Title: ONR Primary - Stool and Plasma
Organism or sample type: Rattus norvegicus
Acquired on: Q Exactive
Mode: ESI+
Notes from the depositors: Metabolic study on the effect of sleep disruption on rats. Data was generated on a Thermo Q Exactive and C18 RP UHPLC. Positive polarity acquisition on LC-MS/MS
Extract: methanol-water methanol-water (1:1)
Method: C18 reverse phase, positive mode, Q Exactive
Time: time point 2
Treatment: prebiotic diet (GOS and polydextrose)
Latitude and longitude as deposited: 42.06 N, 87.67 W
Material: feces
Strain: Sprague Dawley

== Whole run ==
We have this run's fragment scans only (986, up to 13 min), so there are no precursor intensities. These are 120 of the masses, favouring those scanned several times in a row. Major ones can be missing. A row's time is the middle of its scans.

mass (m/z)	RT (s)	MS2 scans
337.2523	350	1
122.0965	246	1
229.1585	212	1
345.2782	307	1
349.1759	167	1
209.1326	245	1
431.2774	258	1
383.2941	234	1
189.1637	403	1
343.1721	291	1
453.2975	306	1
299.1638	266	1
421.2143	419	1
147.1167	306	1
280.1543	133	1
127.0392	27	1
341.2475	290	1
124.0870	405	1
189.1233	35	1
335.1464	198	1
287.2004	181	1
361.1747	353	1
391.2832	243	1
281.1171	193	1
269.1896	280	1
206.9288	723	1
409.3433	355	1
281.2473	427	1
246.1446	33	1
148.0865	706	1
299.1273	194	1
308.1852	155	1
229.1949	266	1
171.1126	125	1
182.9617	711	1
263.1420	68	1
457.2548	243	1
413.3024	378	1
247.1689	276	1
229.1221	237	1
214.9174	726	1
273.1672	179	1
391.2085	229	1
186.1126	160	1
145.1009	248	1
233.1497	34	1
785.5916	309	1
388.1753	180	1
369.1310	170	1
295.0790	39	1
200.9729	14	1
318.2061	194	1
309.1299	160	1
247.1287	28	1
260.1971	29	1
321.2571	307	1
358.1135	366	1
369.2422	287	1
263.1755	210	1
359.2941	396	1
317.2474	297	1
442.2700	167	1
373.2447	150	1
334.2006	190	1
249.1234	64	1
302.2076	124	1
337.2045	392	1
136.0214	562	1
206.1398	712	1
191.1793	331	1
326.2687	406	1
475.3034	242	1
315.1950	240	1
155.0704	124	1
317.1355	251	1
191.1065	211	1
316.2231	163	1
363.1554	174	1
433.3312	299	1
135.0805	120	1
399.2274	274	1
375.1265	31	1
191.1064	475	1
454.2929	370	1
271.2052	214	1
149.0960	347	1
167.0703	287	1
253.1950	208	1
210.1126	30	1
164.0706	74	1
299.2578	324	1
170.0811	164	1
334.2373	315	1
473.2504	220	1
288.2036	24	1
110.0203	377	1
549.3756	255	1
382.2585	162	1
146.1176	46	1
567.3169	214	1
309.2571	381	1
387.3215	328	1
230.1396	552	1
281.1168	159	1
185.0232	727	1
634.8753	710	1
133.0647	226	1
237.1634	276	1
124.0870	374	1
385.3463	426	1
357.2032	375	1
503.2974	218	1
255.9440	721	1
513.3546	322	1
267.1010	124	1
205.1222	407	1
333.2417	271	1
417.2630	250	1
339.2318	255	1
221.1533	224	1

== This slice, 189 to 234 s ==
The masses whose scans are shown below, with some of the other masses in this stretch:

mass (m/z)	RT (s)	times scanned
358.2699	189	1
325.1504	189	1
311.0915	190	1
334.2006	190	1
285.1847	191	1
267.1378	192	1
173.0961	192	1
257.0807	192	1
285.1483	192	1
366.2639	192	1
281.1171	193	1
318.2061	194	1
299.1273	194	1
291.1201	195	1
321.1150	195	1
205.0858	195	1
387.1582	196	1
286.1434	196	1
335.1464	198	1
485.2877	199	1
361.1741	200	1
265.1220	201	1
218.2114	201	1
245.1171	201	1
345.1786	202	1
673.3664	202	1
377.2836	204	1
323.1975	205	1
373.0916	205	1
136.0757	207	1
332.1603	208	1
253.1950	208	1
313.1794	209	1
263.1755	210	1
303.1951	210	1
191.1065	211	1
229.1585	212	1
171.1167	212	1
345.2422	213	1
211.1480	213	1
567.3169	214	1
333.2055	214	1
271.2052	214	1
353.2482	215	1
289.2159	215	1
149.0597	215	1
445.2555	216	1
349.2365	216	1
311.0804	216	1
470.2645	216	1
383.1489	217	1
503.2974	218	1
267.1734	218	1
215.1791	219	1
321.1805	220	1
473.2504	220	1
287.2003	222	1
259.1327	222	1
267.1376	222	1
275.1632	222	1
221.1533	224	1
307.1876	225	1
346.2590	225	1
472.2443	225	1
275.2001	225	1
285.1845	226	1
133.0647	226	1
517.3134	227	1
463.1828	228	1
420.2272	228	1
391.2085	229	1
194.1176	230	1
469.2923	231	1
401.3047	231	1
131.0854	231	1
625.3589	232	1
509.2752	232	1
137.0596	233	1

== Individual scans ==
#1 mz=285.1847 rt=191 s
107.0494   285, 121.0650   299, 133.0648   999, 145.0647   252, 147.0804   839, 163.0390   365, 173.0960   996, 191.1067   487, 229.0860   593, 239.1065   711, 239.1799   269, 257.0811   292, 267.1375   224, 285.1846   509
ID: Ion formula C19H25O2+; adduct and structure open.
Fragment ions: 107.0494 = C7H7O+ | 121.0650 = C8H9O+ | 133.0648 = C9H9O+ | 145.0647 = C10H9O+ | 147.0804 = C10H11O+ | 173.0960 = C12H13O+ | 191.1067 = C12H15O2+ | 239.1799 = C18H23+ | 285.1846 = precursor

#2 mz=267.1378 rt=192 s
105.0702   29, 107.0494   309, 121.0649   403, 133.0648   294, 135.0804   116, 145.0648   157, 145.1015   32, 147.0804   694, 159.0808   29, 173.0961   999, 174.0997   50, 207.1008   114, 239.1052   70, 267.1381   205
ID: Ion formula C18H19O2+; adduct and structure open.
Fragment ions: 107.0494 = C7H7O+ | 121.0649 = C8H9O+ | 133.0648 = C9H9O+ | 135.0804 = C9H11O+ | 145.0648 = C10H9O+ | 147.0804 = C10H11O+ | 173.0961 = C12H13O+ | 267.1381 = precursor
Ranked candidates for C18H18O2 [M+H]+: C=CCc1ccc2c(c1)C(C)C(c1ccc(O)cc1)O2: 0.23 | Dienestrol, CC=C(C(=CC)c1ccc(O)cc1)c1ccc(O)cc1: 0.03 | not listed: 0.74

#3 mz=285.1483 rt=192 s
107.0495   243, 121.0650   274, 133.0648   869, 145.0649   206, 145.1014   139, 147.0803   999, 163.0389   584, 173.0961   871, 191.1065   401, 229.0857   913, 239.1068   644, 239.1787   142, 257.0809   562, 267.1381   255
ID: Ion formula C18H21O3+; adduct and structure open.
Fragment ions: 107.0495 = C7H7O+ | 121.0650 = C8H9O+ | 133.0648 = C9H9O+ | 145.0649 = C10H9O+ | 145.1014 = C11H13+ | 147.0803 = C10H11O+ | 163.0389 = C9H7O3+ | 173.0961 = C12H13O+ | 191.1065 = C12H15O2+ | 229.0857 = C14H13O3+ | 239.1068 = C16H15O2+ | 267.1381 = C18H19O2+

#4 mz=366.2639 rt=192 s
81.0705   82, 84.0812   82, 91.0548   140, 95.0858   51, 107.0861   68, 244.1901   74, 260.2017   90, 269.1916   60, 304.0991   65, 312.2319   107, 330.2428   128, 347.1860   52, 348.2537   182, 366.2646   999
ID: Ion C21H36NO4+, likely [M+H]+ of C21H35NO4; structure open.
Fragment ions: 81.0705 = C6H9+ | 84.0812 = C5H10N+ | 91.0548 = C7H7+ | 95.0858 = C7H11+ | 107.0861 = C8H11+ | 244.1901 = C13H26NO3+ | 260.2017 = C17H26NO+ | 312.2319 = C21H30NO+ | 330.2428 = C21H32NO2+ | 348.2537 = C21H34NO3+ | 366.2646 = precursor

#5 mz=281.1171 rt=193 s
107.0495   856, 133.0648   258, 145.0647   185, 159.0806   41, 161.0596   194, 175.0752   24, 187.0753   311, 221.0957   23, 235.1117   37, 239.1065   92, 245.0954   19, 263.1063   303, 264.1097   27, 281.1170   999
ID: Ion formula C18H17O3+; adduct and structure open.
Fragment ions: 107.0495 = C7H7O+ | 133.0648 = C9H9O+ | 145.0647 = C10H9O+ | 159.0806 = C11H11O+ | 161.0596 = C10H9O2+ | 187.0753 = C12H11O2+ | 235.1117 = C17H15O+ | 239.1065 = C16H15O2+ | 263.1063 = C18H15O2+ | 281.1170 = precursor

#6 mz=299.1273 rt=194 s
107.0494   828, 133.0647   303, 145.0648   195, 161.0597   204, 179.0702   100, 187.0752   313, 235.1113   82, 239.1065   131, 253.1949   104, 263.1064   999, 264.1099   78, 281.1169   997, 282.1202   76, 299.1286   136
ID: C18H18O4, [M+H]+: Enterolactone or an isomer (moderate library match). O=C1OCC(Cc2cccc(O)c2)C1Cc1cccc(O)c1.
Fragment ions: 107.0494 = C7H7O+ | 133.0647 = C9H9O+ | 145.0648 = C10H9O+ | 161.0597 = C10H9O2+ | 179.0702 = C10H11O3+ | 187.0752 = C12H11O2+ | 235.1113 = C17H15O+ | 239.1065 = C16H15O2+ | 263.1064 = C18H15O2+ | 281.1169 = C18H17O3+ | 299.1286 = precursor

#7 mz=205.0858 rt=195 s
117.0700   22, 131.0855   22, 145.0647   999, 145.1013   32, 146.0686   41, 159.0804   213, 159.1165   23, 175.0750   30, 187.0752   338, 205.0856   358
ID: Ion formula C12H13O3+; adduct and structure open.
Fragment ions: 145.0647 = C10H9O+ | 159.0804 = C11H11O+ | 187.0752 = C12H11O2+ | 205.0856 = precursor

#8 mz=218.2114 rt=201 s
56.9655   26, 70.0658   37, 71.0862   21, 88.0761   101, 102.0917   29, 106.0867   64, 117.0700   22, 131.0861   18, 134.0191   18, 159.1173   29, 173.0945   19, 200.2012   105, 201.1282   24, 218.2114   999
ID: Ion formula C12H28NO2+; adduct and structure open.
Fragment ions: 71.0862 = C5H11+ | 200.2012 = C12H26NO+ | 218.2114 = precursor

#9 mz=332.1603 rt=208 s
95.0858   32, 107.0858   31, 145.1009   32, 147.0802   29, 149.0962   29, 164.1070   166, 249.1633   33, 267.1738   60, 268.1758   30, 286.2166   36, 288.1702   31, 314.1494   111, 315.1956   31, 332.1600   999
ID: Best ion formula, uncertain: C17H22N3O4+.
Fragment ions: 95.0858 = C7H11+ | 107.0858 = C8H11+ | 145.1009 = C11H13+ | 147.0802 = C10H11O+ | 149.0962 = C10H13O+ | 164.1070 = C10H14NO+ | 288.1702 = C16H22N3O2+ | 314.1494 = C17H20N3O3+ | 332.1600 = precursor

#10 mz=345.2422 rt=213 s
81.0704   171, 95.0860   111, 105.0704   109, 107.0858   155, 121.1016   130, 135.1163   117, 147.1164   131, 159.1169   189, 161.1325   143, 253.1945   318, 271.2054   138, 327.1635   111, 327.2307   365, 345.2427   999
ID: Small ions: 161.1325 C12H17+, 159.1169 C12H15+, 147.1164 C11H15+, 121.1016 C9H13+, 107.0858 C8H11+, 105.0704 C8H9+, 95.0860 C7H11+, 81.0704 C6H9+. No formula scored well. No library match.

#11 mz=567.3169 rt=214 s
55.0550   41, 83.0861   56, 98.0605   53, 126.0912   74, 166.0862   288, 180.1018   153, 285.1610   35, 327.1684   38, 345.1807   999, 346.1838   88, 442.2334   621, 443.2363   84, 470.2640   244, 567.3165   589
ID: Small ions: 126.0912 C7H12NO+, 98.0605 C5H8NO+, 83.0861 C6H11+. No formula scored well. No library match.

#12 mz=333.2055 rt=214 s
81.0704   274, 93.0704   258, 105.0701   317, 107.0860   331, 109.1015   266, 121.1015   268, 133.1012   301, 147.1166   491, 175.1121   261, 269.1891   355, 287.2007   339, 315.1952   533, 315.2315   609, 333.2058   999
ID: Ion C20H29O4+, likely [M+H]+ of C20H28O4; structure open.
Fragment ions: 81.0704 = C6H9+ | 93.0704 = C7H9+ | 105.0701 = C8H9+ | 107.0860 = C8H11+ | 109.1015 = C8H13+ | 121.1015 = C9H13+ | 133.1012 = C10H13+ | 147.1166 = C11H15+ | 175.1121 = C12H15O+ | 287.2007 = C19H27O2+ | 315.1952 = C20H27O3+ | 333.2058 = precursor

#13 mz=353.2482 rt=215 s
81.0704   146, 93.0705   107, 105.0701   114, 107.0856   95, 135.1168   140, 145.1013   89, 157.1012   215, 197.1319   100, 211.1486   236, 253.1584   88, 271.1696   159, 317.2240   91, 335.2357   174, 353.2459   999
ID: Ion C24H33O2+, likely [M+H-2H2O]+ of C24H36O4; structure open.
Fragment ions: 81.0704 = C6H9+ | 93.0705 = C7H9+ | 105.0701 = C8H9+ | 107.0856 = C8H11+ | 135.1168 = C10H15+ | 145.1013 = C11H13+ | 157.1012 = C12H13+ | 197.1319 = C15H17+ | 211.1486 = C16H19+ | 253.1584 = C18H21O+ | 271.1696 = C18H23O2+ | 353.2459 = precursor

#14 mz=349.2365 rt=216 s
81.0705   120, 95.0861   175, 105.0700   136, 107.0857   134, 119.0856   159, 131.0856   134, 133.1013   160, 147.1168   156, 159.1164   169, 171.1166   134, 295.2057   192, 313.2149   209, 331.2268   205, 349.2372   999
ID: Ion formula C21H33O4+; adduct and structure open.
Fragment ions: 81.0705 = C6H9+ | 95.0861 = C7H11+ | 105.0700 = C8H9+ | 107.0857 = C8H11+ | 119.0856 = C9H11+ | 131.0856 = C10H11+ | 133.1013 = C10H13+ | 147.1168 = C11H15+ | 159.1164 = C12H15+ | 171.1166 = C13H15+ | 295.2057 = C21H27O+ | 331.2268 = C21H31O3+ | 349.2372 = precursor

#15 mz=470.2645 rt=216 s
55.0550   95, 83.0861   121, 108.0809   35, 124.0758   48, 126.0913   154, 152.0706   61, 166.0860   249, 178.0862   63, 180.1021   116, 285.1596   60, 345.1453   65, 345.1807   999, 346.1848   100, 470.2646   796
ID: Small ions: 152.0706 C8H10NO2+, 126.0913 C7H12NO+, 83.0861 C6H11+. Tentative formulas, best first: C26H36N3O5+, score 0.46. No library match.

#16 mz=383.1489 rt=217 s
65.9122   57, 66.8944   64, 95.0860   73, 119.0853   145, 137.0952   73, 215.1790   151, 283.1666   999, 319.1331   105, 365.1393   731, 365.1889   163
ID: Best ion formula, uncertain: C17H28NaO6S+.
Fragment ions: 95.0860 = C7H11+ | 119.0853 = C9H11+ | 215.1790 = C16H23+ | 319.1331 = C16H24NaO3S+ | 365.1393 = C17H26NaO5S+

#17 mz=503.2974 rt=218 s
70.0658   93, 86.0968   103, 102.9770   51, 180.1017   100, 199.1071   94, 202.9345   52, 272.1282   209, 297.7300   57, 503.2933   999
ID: Small ions: 86.0968 C5H12N+, 70.0658 C4H8N+. Commonly read as 86.0968 (leucine or isoleucine immonium), 70.0658 (proline immonium), though other structures fit. No formula scored well. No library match.

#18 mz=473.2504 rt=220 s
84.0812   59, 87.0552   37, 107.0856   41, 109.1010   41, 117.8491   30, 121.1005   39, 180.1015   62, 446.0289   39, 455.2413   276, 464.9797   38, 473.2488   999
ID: Neutral losses: H2O to 455.2413. Small ions: 109.1010 C8H13+, 107.0856 C8H11+, 87.0552 C3H7N2O+, 84.0812 C5H10N+. Commonly read as 84.0812 (lysine or pipecolate immonium), though other structures fit. Tentative formulas, best first: C23H33N6O5+, score 0.38. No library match.

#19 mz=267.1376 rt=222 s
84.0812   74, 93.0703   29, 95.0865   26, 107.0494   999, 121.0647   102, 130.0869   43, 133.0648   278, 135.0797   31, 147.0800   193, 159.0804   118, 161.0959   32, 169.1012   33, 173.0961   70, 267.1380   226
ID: Ion C18H19O2+, likely [M+H]+ of C18H18O2; structure open.
Fragment ions: 107.0494 = C7H7O+ | 121.0647 = C8H9O+ | 133.0648 = C9H9O+ | 147.0800 = C10H11O+ | 159.0804 = C11H11O+ | 173.0961 = C12H13O+ | 267.1380 = precursor
Ranked candidates for C18H18O2 [M+H]+: 4b,5,6,10b,11,12-hexahydrochrysene-2,8-diol, Oc1ccc2c(c1)CCC1c3ccc(O)cc3CCC21: 0.08 | Oc1ccc2c(c1)CCC1(C2)Cc2ccc(O)cc2C1: 0.05 | Oc1ccc2c(c1)CC1(CC2)Cc2ccc(O)cc2C1: 0.04 | not listed: 0.83

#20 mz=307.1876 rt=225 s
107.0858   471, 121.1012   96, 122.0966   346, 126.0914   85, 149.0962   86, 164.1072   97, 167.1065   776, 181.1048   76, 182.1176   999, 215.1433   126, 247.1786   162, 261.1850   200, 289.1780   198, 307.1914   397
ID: Best ion formula, uncertain: C18H27O4+.

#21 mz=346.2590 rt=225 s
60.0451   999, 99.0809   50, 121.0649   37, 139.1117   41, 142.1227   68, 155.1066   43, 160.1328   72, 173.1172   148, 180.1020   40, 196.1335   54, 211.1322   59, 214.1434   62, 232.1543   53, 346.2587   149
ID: Small ions: 173.1172 C9H17O3+, 142.1227 C8H16NO+. No formula scored well. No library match.

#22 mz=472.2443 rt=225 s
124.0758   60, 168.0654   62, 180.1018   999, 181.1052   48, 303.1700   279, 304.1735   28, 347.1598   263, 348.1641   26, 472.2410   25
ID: Small ions: 168.0654 C8H10NO3+, 124.0758 C7H10NO+. Tentative formulas, best first: C25H34N3O6+, score 0.41. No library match.

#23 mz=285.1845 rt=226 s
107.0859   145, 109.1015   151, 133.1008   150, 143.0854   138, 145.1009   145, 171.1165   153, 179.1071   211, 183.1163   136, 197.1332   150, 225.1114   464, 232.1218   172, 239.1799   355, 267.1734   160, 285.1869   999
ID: Ion formula C19H25O2+; adduct and structure open.
Fragment ions: 107.0859 = C8H11+ | 109.1015 = C8H13+ | 133.1008 = C10H13+ | 143.0854 = C11H11+ | 145.1009 = C11H13+ | 171.1165 = C13H15+ | 179.1071 = C11H15O2+ | 183.1163 = C14H15+ | 197.1332 = C15H17+ | 239.1799 = C18H23+ | 285.1869 = precursor

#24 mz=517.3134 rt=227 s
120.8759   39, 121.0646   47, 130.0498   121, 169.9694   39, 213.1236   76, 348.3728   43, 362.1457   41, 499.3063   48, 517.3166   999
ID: Best ion formula, uncertain: C28H46NaO7+. A better scan would help confirm this.

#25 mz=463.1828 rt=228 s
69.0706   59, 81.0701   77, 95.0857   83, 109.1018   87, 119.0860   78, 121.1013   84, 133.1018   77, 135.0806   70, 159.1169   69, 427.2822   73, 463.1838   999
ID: Best ion formula, uncertain: C24H28N2NaO6+. A better scan would help confirm this.
Fragment ions: 69.0706 = C5H9+ | 81.0701 = C6H9+ | 95.0857 = C7H11+ | 109.1018 = C8H13+ | 119.0860 = C9H11+ | 121.1013 = C9H13+ | 133.1018 = C10H13+ | 135.0806 = C9H11O+ | 159.1169 = C12H15+ | 463.1838 = precursor

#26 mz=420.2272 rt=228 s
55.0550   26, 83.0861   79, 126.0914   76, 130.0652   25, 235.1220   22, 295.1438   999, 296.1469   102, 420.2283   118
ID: Ion C25H30N3O3+, likely [M+H]+ of C25H29N3O3; structure open.
Fragment ions: 83.0861 = C6H11+ | 126.0914 = C7H12NO+ | 295.1438 = C18H19N2O2+ | 420.2283 = precursor

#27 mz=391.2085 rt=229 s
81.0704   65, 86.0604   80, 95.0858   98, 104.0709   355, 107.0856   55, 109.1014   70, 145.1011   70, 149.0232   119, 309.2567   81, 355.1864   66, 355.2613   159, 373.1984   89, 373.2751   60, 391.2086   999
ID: Ion formula C20H32NaO6+; adduct and structure open. A better scan would help confirm this.

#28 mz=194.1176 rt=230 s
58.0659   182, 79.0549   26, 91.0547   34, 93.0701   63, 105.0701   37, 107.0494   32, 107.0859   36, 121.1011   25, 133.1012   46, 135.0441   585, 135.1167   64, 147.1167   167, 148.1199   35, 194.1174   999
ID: Tentatively (4-carboxyphenyl)methyl-trimethylazanium, C[N+](C)(C)Cc1ccc(C(=O)O)cc1 (C11H16NO2, [M]+).
Fragment ions: 58.0659 = C3H8N+ | 79.0549 = C6H7+ | 91.0547 = C7H7+ | 93.0701 = C7H9+ | 105.0701 = C8H9+ | 107.0494 = C7H7O+ | 107.0859 = C8H11+ | 121.1011 = C9H13+ | 133.1012 = C10H13+ | 135.0441 = C8H7O2+ | 135.1167 = C10H15+ | 194.1174 = precursor
Ranked candidates for C11H16NO2 [M]+: (4-carboxyphenyl)methyl-trimethylazanium, C[N+](C)(C)Cc1ccc(C(=O)O)cc1: 0.51 | (3-carboxyphenyl)methyl-trimethylazanium, C[N+](C)(C)Cc1cccc(C(=O)O)c1: 0.06 | not listed: 0.43

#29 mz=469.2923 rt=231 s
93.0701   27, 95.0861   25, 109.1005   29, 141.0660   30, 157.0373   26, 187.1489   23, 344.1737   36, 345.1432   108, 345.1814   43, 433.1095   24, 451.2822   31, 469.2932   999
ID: Ion formula C27H42NaO5+; adduct and structure open. This ion alone may not settle the call.

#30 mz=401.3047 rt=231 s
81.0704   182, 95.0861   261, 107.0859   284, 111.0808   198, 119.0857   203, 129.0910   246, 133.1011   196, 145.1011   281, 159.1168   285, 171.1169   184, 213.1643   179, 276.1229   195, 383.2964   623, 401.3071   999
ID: Ion formula C26H41O3+; adduct and structure open.
Fragment ions: 81.0704 = C6H9+ | 95.0861 = C7H11+ | 107.0859 = C8H11+ | 111.0808 = C7H11O+ | 119.0857 = C9H11+ | 129.0910 = C7H13O2+ | 133.1011 = C10H13+ | 145.1011 = C11H13+ | 159.1168 = C12H15+ | 171.1169 = C13H15+ | 213.1643 = C16H21+ | 401.3071 = precursor

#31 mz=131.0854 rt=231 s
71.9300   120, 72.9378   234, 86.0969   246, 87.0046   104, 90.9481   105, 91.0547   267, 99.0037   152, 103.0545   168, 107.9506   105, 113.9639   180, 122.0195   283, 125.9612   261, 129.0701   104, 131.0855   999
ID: Neutral losses: C2H4 to 103.0545. Small ions: 129.0701 C10H9+, 103.0545 C8H7+, 91.0547 C7H7+. Commonly read as 91.0547 (benzyl or tropylium), though other structures fit. No formula scored well. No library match.

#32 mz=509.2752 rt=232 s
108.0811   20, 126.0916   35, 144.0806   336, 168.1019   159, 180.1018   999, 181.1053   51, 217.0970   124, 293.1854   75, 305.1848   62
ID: Small ions: 144.0806 C10H10N+. Tentative formulas, best first: C28H37N4O5+, score 0.30. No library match.

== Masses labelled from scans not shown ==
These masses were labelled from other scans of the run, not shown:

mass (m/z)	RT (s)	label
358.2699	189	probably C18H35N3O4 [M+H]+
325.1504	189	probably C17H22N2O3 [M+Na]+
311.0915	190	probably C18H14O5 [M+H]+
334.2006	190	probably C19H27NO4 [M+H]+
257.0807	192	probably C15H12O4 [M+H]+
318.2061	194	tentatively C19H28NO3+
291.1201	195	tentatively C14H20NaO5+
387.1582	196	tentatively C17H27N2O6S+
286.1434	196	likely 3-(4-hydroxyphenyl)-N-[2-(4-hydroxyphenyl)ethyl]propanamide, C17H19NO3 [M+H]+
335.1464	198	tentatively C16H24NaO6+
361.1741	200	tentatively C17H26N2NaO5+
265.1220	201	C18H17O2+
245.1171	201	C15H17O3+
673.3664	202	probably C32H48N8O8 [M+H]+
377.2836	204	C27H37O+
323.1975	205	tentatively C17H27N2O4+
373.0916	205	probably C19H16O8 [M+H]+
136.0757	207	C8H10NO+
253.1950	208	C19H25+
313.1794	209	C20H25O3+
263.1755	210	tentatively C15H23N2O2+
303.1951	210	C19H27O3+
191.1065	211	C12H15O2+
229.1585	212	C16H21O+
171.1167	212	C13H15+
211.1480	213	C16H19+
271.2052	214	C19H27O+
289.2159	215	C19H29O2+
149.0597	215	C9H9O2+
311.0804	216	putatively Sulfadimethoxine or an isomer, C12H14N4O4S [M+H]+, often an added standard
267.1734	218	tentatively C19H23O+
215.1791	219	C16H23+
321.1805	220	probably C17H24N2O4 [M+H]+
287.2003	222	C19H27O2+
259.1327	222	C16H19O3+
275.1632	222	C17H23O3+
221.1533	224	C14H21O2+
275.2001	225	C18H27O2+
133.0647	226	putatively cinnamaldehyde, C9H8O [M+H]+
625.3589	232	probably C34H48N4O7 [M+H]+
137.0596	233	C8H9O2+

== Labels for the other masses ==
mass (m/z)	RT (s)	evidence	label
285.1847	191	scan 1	C19H25O2+
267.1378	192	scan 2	C18H19O2+
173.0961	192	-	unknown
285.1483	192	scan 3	C18H21O3+
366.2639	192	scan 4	probably C21H35NO4 [M+H]+
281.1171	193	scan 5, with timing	probably [M+H-H2O]+ of the molecule that gives 299.1273 (tentatively Enterolactone or an isomer)
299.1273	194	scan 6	tentatively Enterolactone or an isomer, C18H18O4 [M+H]+
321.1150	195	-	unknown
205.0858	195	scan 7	C12H13O3+
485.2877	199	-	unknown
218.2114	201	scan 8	C12H28NO2+
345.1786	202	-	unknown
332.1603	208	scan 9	tentatively C17H22N3O4+
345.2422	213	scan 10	unknown
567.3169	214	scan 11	unknown
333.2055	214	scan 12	probably C20H28O4 [M+H]+
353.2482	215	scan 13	probably C24H36O4 [M+H-2H2O]+
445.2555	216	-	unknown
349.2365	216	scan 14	C21H33O4+
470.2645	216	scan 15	unknown
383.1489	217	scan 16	tentatively C17H28NaO6S+
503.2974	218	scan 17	unknown
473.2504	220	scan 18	unknown
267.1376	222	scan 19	probably C18H18O2 [M+H]+
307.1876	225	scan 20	tentatively C18H27O4+
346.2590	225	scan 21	unknown
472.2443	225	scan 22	unknown
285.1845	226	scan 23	C19H25O2+
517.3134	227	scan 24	tentatively C28H46NaO7+
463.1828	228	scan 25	tentatively C24H28N2NaO6+
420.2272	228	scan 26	probably C25H29N3O3 [M+H]+
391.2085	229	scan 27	probably C20H32NaO6+
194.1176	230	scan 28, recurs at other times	tentatively (4-carboxyphenyl)methyl-trimethylazanium, C11H16NO2 [M]+, usually a lab contaminant (perhaps background, or a peak's tail)
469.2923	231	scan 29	probably C27H42NaO5+
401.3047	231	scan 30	C26H41O3+
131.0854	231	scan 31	unknown
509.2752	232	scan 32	unknown

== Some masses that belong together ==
- At 194 s, 2 masses probably come from one molecule, tentatively Enterolactone or an isomer (C18H18O4): 299.1273 [M+H]+ and 281.1171 [M+H-H2O]+.